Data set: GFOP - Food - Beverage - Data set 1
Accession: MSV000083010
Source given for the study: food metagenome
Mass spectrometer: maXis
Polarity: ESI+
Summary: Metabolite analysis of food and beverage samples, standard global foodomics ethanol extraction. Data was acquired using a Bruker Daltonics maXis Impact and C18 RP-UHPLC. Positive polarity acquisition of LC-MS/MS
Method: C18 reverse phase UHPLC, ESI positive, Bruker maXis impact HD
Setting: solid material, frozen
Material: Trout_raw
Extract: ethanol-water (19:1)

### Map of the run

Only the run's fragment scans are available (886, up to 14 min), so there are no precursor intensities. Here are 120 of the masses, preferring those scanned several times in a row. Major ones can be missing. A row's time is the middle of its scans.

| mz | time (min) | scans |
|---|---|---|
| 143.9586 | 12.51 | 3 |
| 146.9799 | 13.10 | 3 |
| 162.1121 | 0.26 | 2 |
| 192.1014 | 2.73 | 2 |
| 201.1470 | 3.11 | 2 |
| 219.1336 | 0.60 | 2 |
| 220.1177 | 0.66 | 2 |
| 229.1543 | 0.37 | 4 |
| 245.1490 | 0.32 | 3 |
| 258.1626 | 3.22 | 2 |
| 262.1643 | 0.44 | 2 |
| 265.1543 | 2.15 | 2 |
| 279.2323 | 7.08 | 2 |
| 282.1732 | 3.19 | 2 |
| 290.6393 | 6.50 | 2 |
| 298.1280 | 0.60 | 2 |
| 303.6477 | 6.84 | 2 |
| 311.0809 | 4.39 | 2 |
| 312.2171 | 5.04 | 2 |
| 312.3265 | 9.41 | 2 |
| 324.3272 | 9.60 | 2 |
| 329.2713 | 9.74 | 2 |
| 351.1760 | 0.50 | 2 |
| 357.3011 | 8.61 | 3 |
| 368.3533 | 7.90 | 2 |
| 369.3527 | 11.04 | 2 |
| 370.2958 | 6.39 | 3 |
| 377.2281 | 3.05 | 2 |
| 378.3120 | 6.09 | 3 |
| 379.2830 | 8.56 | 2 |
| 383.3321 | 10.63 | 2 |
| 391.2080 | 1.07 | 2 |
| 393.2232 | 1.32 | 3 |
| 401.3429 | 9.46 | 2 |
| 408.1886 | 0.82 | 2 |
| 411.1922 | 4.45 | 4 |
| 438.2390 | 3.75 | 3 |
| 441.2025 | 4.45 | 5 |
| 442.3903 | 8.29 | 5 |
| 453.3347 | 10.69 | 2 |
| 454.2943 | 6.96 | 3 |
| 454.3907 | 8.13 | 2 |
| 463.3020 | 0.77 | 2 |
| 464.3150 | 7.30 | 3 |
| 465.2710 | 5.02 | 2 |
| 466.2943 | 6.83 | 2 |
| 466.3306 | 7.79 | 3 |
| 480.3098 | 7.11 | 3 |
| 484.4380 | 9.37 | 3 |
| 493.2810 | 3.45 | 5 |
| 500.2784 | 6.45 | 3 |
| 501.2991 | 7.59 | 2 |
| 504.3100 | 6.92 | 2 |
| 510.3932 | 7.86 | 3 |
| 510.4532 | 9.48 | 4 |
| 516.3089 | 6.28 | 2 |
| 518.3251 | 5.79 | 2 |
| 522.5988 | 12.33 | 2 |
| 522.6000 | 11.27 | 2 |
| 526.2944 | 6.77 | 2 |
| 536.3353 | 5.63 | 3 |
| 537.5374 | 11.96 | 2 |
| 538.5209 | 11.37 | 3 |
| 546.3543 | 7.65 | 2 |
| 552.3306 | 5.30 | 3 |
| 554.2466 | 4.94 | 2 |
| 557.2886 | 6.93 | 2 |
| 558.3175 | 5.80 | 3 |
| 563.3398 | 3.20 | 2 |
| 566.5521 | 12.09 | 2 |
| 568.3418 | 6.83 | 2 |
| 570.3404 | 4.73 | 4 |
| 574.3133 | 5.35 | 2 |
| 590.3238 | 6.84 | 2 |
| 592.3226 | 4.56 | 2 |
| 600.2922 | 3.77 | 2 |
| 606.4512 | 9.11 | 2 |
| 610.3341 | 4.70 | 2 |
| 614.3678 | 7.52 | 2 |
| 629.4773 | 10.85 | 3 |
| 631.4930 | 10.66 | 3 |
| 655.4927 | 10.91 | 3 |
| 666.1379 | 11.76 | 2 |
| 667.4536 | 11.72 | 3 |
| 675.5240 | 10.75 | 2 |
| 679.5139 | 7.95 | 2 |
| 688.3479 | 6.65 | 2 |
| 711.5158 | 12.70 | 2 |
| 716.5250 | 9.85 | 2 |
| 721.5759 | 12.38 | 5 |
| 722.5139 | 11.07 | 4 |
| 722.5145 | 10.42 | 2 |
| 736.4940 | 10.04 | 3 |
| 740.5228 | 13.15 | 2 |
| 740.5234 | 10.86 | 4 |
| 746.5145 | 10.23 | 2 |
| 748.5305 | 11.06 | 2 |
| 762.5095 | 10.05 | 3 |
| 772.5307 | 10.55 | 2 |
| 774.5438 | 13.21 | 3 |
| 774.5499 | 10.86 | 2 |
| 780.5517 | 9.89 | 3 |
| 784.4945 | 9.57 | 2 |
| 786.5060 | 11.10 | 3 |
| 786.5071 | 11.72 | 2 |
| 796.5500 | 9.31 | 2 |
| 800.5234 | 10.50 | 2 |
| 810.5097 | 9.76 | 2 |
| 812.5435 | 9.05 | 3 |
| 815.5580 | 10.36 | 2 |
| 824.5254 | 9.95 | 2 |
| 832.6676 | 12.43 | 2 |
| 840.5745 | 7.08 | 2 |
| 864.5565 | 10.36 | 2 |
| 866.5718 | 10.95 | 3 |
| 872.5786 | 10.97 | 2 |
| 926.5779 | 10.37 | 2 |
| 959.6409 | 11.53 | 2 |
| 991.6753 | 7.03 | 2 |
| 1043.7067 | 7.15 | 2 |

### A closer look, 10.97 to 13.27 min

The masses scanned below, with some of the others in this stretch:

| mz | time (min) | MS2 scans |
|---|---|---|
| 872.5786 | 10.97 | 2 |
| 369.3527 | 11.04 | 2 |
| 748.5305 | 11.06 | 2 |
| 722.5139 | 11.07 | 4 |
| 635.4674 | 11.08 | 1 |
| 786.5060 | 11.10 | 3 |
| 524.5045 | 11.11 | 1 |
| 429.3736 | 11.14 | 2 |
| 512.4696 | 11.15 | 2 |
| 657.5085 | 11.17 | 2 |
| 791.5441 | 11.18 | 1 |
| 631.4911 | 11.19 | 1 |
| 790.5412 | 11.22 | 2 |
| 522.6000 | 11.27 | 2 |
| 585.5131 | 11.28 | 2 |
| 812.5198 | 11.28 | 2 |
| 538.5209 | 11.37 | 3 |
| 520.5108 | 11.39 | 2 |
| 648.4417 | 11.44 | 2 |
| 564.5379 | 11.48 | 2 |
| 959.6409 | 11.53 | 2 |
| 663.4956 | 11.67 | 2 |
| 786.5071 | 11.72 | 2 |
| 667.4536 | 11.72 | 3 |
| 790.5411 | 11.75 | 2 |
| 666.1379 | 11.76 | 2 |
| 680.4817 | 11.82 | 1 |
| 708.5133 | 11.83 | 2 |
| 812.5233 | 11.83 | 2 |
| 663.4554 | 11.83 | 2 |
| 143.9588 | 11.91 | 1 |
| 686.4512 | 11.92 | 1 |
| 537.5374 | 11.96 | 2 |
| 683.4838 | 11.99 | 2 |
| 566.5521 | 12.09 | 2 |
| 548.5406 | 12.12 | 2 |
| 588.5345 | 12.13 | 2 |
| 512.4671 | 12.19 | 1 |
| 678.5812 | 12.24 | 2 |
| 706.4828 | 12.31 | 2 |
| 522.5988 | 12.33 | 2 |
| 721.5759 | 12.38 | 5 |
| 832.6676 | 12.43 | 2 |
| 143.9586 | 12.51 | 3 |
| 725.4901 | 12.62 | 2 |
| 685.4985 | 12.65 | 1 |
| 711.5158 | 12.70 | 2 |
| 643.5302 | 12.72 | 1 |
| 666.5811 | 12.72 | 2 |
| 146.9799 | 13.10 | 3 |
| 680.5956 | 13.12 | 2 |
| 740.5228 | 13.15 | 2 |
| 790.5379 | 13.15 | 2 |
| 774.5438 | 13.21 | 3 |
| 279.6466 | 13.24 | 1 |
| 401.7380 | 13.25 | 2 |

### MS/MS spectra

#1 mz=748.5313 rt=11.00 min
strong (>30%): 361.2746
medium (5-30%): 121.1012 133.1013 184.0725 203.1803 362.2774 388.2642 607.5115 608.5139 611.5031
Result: Peaks explained: 607.5115 C41H67O3+, 361.2746 C23H37O3+. Composition C43H75NO7P+; not identified further.

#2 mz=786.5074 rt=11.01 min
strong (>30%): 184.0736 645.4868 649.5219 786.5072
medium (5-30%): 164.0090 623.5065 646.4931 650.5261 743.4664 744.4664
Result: Mass differences fit C2H8NO4P to 645.4868. Assigned ions: 743.4664 C41H69NaO8P+, 623.5065 C41H67O4+, 164.0090 C2H8NNaO4P+. Tentative composition C43H74NNaO8P+.

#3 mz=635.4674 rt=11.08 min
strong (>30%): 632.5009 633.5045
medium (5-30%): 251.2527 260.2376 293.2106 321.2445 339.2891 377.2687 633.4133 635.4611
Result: Tentative composition C39H64NaO5+. A better scan would help confirm this. Some main peaks are unassigned, so the spectrum may be mixed.

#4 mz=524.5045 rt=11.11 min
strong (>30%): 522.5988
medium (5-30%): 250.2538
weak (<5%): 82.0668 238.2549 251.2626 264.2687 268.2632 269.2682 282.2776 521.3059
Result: Assigned ions: 268.2632 C17H34NO+, 250.2538 C17H32N+. Composition C33H66NO3+; not identified further. Some main peaks are unassigned, so the spectrum may be mixed.

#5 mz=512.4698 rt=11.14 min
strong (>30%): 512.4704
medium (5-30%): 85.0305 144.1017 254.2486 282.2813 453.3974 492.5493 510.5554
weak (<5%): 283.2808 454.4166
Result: Mass differences fit C3H9N to 453.3974. Tentative composition C31H62NO4+. A better scan would help confirm this.

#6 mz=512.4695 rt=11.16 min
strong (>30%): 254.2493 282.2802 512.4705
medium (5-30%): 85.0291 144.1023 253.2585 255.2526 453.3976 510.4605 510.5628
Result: Fragments: 453.3976 C28H53O4+, 282.2802 C18H36NO+, 254.2493 C16H32NO+, 144.1023 C7H14NO2+, 85.0291 C4H5O2+. Lipid: CAR 24:0 (C31H61NO4, [M+H]+).

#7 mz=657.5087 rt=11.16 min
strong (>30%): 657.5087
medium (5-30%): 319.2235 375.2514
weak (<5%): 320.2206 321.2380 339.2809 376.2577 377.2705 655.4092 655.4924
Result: Tentative composition C39H70NaO6+.

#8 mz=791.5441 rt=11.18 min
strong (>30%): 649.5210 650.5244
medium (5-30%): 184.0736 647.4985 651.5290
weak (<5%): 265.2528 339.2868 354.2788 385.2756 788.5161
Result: Composition C45H77NO8P+; not identified further. What was isolated is the M+1 isotope of that ion.

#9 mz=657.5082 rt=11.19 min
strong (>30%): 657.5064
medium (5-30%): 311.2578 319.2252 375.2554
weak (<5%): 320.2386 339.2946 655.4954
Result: Tentative composition C39H70NaO6+.

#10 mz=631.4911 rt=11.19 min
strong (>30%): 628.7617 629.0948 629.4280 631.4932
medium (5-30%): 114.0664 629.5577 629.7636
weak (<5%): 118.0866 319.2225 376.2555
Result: Tentative composition C37H68NaO6+. Some main peaks are unassigned, so the spectrum may be mixed.

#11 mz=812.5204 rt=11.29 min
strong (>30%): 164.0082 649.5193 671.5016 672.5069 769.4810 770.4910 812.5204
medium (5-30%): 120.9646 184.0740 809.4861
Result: Fragment formulas: 769.4810 C43H71NaO8P+, 164.0082 C2H8NNaO4P+. Composition C45H76NNaO8P+; not identified further.

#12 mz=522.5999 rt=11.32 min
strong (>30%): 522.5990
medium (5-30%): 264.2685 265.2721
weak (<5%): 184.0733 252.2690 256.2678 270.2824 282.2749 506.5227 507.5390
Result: Tentative composition C36H76N+. A better scan would help confirm this.

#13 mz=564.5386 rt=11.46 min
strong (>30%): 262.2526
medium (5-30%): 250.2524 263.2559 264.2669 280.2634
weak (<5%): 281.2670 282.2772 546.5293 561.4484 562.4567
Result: A weak lead: Cer 36:2;O2, C36H69NO3, [M+H]+. A better scan would help confirm this.

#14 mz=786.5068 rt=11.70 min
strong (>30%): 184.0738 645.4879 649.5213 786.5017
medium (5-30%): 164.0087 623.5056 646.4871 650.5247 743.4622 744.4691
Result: Mass differences fit C2H8NO4P to 645.4879. Fragment formulas: 743.4622 C41H69NaO8P+, 646.4871 C42H64NO4+, 164.0087 C2H8NNaO4P+. Tentative composition C43H74NNaO8P+.

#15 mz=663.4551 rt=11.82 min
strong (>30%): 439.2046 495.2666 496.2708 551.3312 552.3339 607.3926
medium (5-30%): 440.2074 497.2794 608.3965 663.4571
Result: Fragment formulas: 607.3926 C38H56O4P+, 551.3312 C34H48O4P+, 495.2666 C30H40O4P+, 439.2046 C26H32O4P+. Putatively Tris(2,4-di-tert-butylphenyl)phosphate (C42H63O4P, [M+H]+): CC(C)(C)c1ccc(OP(=O)(Oc2ccc(C(C)(C)C)cc2C(C)(C)C)Oc2ccc(C(C)(C)C)cc2C(C)(C)C)c(C(C)(C)C)c1

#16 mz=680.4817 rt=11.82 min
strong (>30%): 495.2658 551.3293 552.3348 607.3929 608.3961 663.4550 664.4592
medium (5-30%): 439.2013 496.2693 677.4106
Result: Comes out with scan 15, and the two masses fit one molecule, C42H63O4P, as [M+H]+ there and [M+NH4]+ here. Mass differences fit NH3 to 663.4550. Assigned product ions: 663.4550 C42H64O4P+, 607.3929 C38H56O4P+, 551.3293 C34H48O4P+, 495.2658 C30H40O4P+, 439.2013 C26H32O4P+. Tentatively Tris(2,4-di-tert-butylphenyl)phosphate, CC(C)(C)c1ccc(OP(=O)(Oc2ccc(C(C)(C)C)cc2C(C)(C)C)Oc2ccc(C(C)(C)C)cc2C(C)(C)C)c(C(C)(C)C)c1 (C42H63O4P, [M+NH4]+).
Ranked candidates for C42H63O4P [M+NH4]+: 0.68 Tris(2,4-di-tert-butylphenyl)phosphate, CC(C)(C)c1ccc(OP(=O)(Oc2ccc(C(C)(C)C)cc2C(C)(C)C)Oc2ccc(C(C)(C)C)cc2C(C)(C)C)c(C(C)(C)C)c1; 0.04 tris(3,5-ditert-butylphenyl) phosphate, CC(C)(C)c1cc(OP(=O)(Oc2cc(C(C)(C)C)cc(C(C)(C)C)c2)Oc2cc(C(C)(C)C)cc(C(C)(C)C)c2)cc(C(C)(C)C)c1; 0.28 none of these

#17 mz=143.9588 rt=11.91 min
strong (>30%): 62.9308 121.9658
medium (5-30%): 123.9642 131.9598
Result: Likely inorganic or metal-containing ion.

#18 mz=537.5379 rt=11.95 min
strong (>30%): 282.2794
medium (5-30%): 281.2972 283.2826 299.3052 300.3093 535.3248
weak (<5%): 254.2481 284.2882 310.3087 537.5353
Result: Fragment formulas: 299.3052 C18H39N2O+, 282.2794 C18H36NO+, 281.2972 C18H37N2+. [M+H]+ of C34H68N2O2; a weak lead is N-[2-(hexadecanoylamino)ethyl]hexadecanamide, CCCCCCCCCCCCCCCC(=O)NCCNC(=O)CCCCCCCCCCCCCCC or something close to it. Likely class: Fatty Acyls.

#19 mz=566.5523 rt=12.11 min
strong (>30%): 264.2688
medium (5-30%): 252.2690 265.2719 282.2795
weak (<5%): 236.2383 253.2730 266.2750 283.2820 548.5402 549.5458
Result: Fragments: 548.5402 C36H70NO2+, 282.2795 C18H36NO+, 264.2688 C18H34N+, 252.2690 C17H34N+. The fragments point to ceramide: Cer 18:1;O2/18:0, C36H71NO3, [M+H]+.

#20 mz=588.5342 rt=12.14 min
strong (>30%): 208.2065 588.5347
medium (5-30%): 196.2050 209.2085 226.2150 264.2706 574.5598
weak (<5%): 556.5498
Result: Comes out with scan 19, and the two masses fit one molecule, C36H71NO3, as [M+H]+ there and [M+Na]+ here. A weak lead: Cer 36:1;O2, C36H71NO3, [M+Na]+. This ion alone may not settle the call.

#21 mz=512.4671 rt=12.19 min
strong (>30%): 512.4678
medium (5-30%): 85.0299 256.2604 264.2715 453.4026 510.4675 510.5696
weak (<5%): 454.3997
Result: Composition C31H62NO4+; not identified further.

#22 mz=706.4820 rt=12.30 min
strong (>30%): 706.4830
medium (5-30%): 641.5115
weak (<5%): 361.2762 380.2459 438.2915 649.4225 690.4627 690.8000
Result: Tentative composition C37H71NO9P+. What was isolated is the M+2 isotope of that ion.

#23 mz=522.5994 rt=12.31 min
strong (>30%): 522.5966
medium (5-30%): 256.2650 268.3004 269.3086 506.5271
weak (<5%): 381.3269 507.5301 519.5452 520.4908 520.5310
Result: Composition C36H76N+; not identified further. A better scan would help confirm this.

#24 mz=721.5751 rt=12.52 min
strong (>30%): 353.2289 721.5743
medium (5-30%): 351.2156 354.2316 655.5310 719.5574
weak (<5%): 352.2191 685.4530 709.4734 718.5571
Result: Candidate ion formulas, none certain: C42H77N2O7+, score 0.12.

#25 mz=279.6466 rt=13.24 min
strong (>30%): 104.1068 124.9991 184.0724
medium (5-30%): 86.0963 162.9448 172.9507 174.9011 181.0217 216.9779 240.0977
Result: No confident match or formula.

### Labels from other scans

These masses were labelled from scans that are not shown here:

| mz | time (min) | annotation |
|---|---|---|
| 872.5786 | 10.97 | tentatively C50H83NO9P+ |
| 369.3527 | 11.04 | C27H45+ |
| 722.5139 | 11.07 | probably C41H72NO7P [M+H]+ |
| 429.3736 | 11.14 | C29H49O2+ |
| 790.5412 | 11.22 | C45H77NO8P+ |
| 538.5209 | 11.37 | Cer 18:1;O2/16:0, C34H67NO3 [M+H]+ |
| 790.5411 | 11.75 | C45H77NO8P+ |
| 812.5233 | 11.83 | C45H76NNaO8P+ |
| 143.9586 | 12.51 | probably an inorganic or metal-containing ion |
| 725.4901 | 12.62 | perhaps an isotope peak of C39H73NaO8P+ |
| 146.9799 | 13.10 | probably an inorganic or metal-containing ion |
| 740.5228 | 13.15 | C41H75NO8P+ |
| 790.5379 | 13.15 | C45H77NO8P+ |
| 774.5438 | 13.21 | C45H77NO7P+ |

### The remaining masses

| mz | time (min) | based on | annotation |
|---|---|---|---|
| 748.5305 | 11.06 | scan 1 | C43H75NO7P+ |
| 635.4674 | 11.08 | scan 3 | tentatively C39H64NaO5+ (the spectrum may be mixed) |
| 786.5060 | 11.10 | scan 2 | tentatively C43H74NNaO8P+ |
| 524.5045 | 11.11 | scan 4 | probably C33H66NO3+ (the spectrum may be mixed) |
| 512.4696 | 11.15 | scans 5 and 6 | CAR 24:0, C31H61NO4 [M+H]+ |
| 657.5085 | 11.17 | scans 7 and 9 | tentatively C39H70NaO6+ |
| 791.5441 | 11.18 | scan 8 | perhaps an isotope peak of C45H77NO8P+ |
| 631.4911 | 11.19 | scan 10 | tentatively C37H68NaO6+ (the spectrum may be mixed) |
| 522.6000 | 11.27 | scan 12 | tentatively C36H76N+ |
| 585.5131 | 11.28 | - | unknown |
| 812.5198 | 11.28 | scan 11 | C45H76NNaO8P+ |
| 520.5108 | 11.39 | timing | probably [M+H-H2O]+ of the molecule that gives 538.5209 (Cer 18:1;O2/16:0) |
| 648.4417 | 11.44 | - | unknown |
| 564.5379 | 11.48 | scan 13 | tentatively Cer 36:2;O2, C36H69NO3 [M+H]+ |
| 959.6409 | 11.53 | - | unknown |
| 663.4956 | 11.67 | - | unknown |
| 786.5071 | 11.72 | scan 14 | tentatively C43H74NNaO8P+ |
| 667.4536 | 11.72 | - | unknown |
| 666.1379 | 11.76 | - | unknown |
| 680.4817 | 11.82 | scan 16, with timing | probably [M+NH4]+ of the molecule that gives 663.4554 (putatively Tris(2,4-di-tert-butylphenyl)phosphate), usually a lab contaminant |
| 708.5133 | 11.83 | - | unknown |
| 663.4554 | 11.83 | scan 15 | putatively Tris(2,4-di-tert-butylphenyl)phosphate, C42H63O4P [M+H]+, usually a lab contaminant |
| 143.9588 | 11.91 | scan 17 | probably an inorganic or metal-containing ion |
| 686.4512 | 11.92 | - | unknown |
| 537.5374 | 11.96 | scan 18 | tentatively N-[2-(hexadecanoylamino)ethyl]hexadecanamide or an isomer, C34H68N2O2 [M+H]+, usually a lab contaminant |
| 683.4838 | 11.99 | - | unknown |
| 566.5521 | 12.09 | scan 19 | Cer 18:1;O2/18:0, C36H71NO3 [M+H]+ |
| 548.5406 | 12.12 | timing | probably [M+H-H2O]+ of the molecule that gives 566.5521 (Cer 18:1;O2/18:0) |
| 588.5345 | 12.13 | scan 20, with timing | probably [M+Na]+ of the molecule that gives 566.5521 (Cer 18:1;O2/18:0) |
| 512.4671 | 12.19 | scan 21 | probably C31H62NO4+ |
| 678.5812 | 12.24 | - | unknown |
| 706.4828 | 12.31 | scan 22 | perhaps an isotope peak of C37H71NO9P+ |
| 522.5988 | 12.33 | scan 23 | probably C36H76N+ |
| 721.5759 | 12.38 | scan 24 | unknown |
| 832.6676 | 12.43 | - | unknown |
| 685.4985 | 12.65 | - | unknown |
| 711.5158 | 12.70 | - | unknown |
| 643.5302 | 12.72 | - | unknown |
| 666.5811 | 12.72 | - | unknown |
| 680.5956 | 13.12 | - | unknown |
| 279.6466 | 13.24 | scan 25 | unknown |
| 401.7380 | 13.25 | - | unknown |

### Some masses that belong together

- At 11.37 min, 2 masses probably come from one molecule, Cer 18:1;O2/16:0 (C34H67NO3): 538.5209 [M+H]+ and 520.5108 [M+H-H2O]+.
- At 11.83 min, 2 masses probably come from one molecule, putatively Tris(2,4-di-tert-butylphenyl)phosphate (C42H63O4P), usually a lab contaminant: 663.4554 [M+H]+ and 680.4817 [M+NH4]+.
- At 12.09 min, 3 masses probably come from one molecule, Cer 18:1;O2/18:0 (C36H71NO3): 566.5521 [M+H]+, 588.5345 [M+Na]+ and 548.5406 [M+H-H2O]+.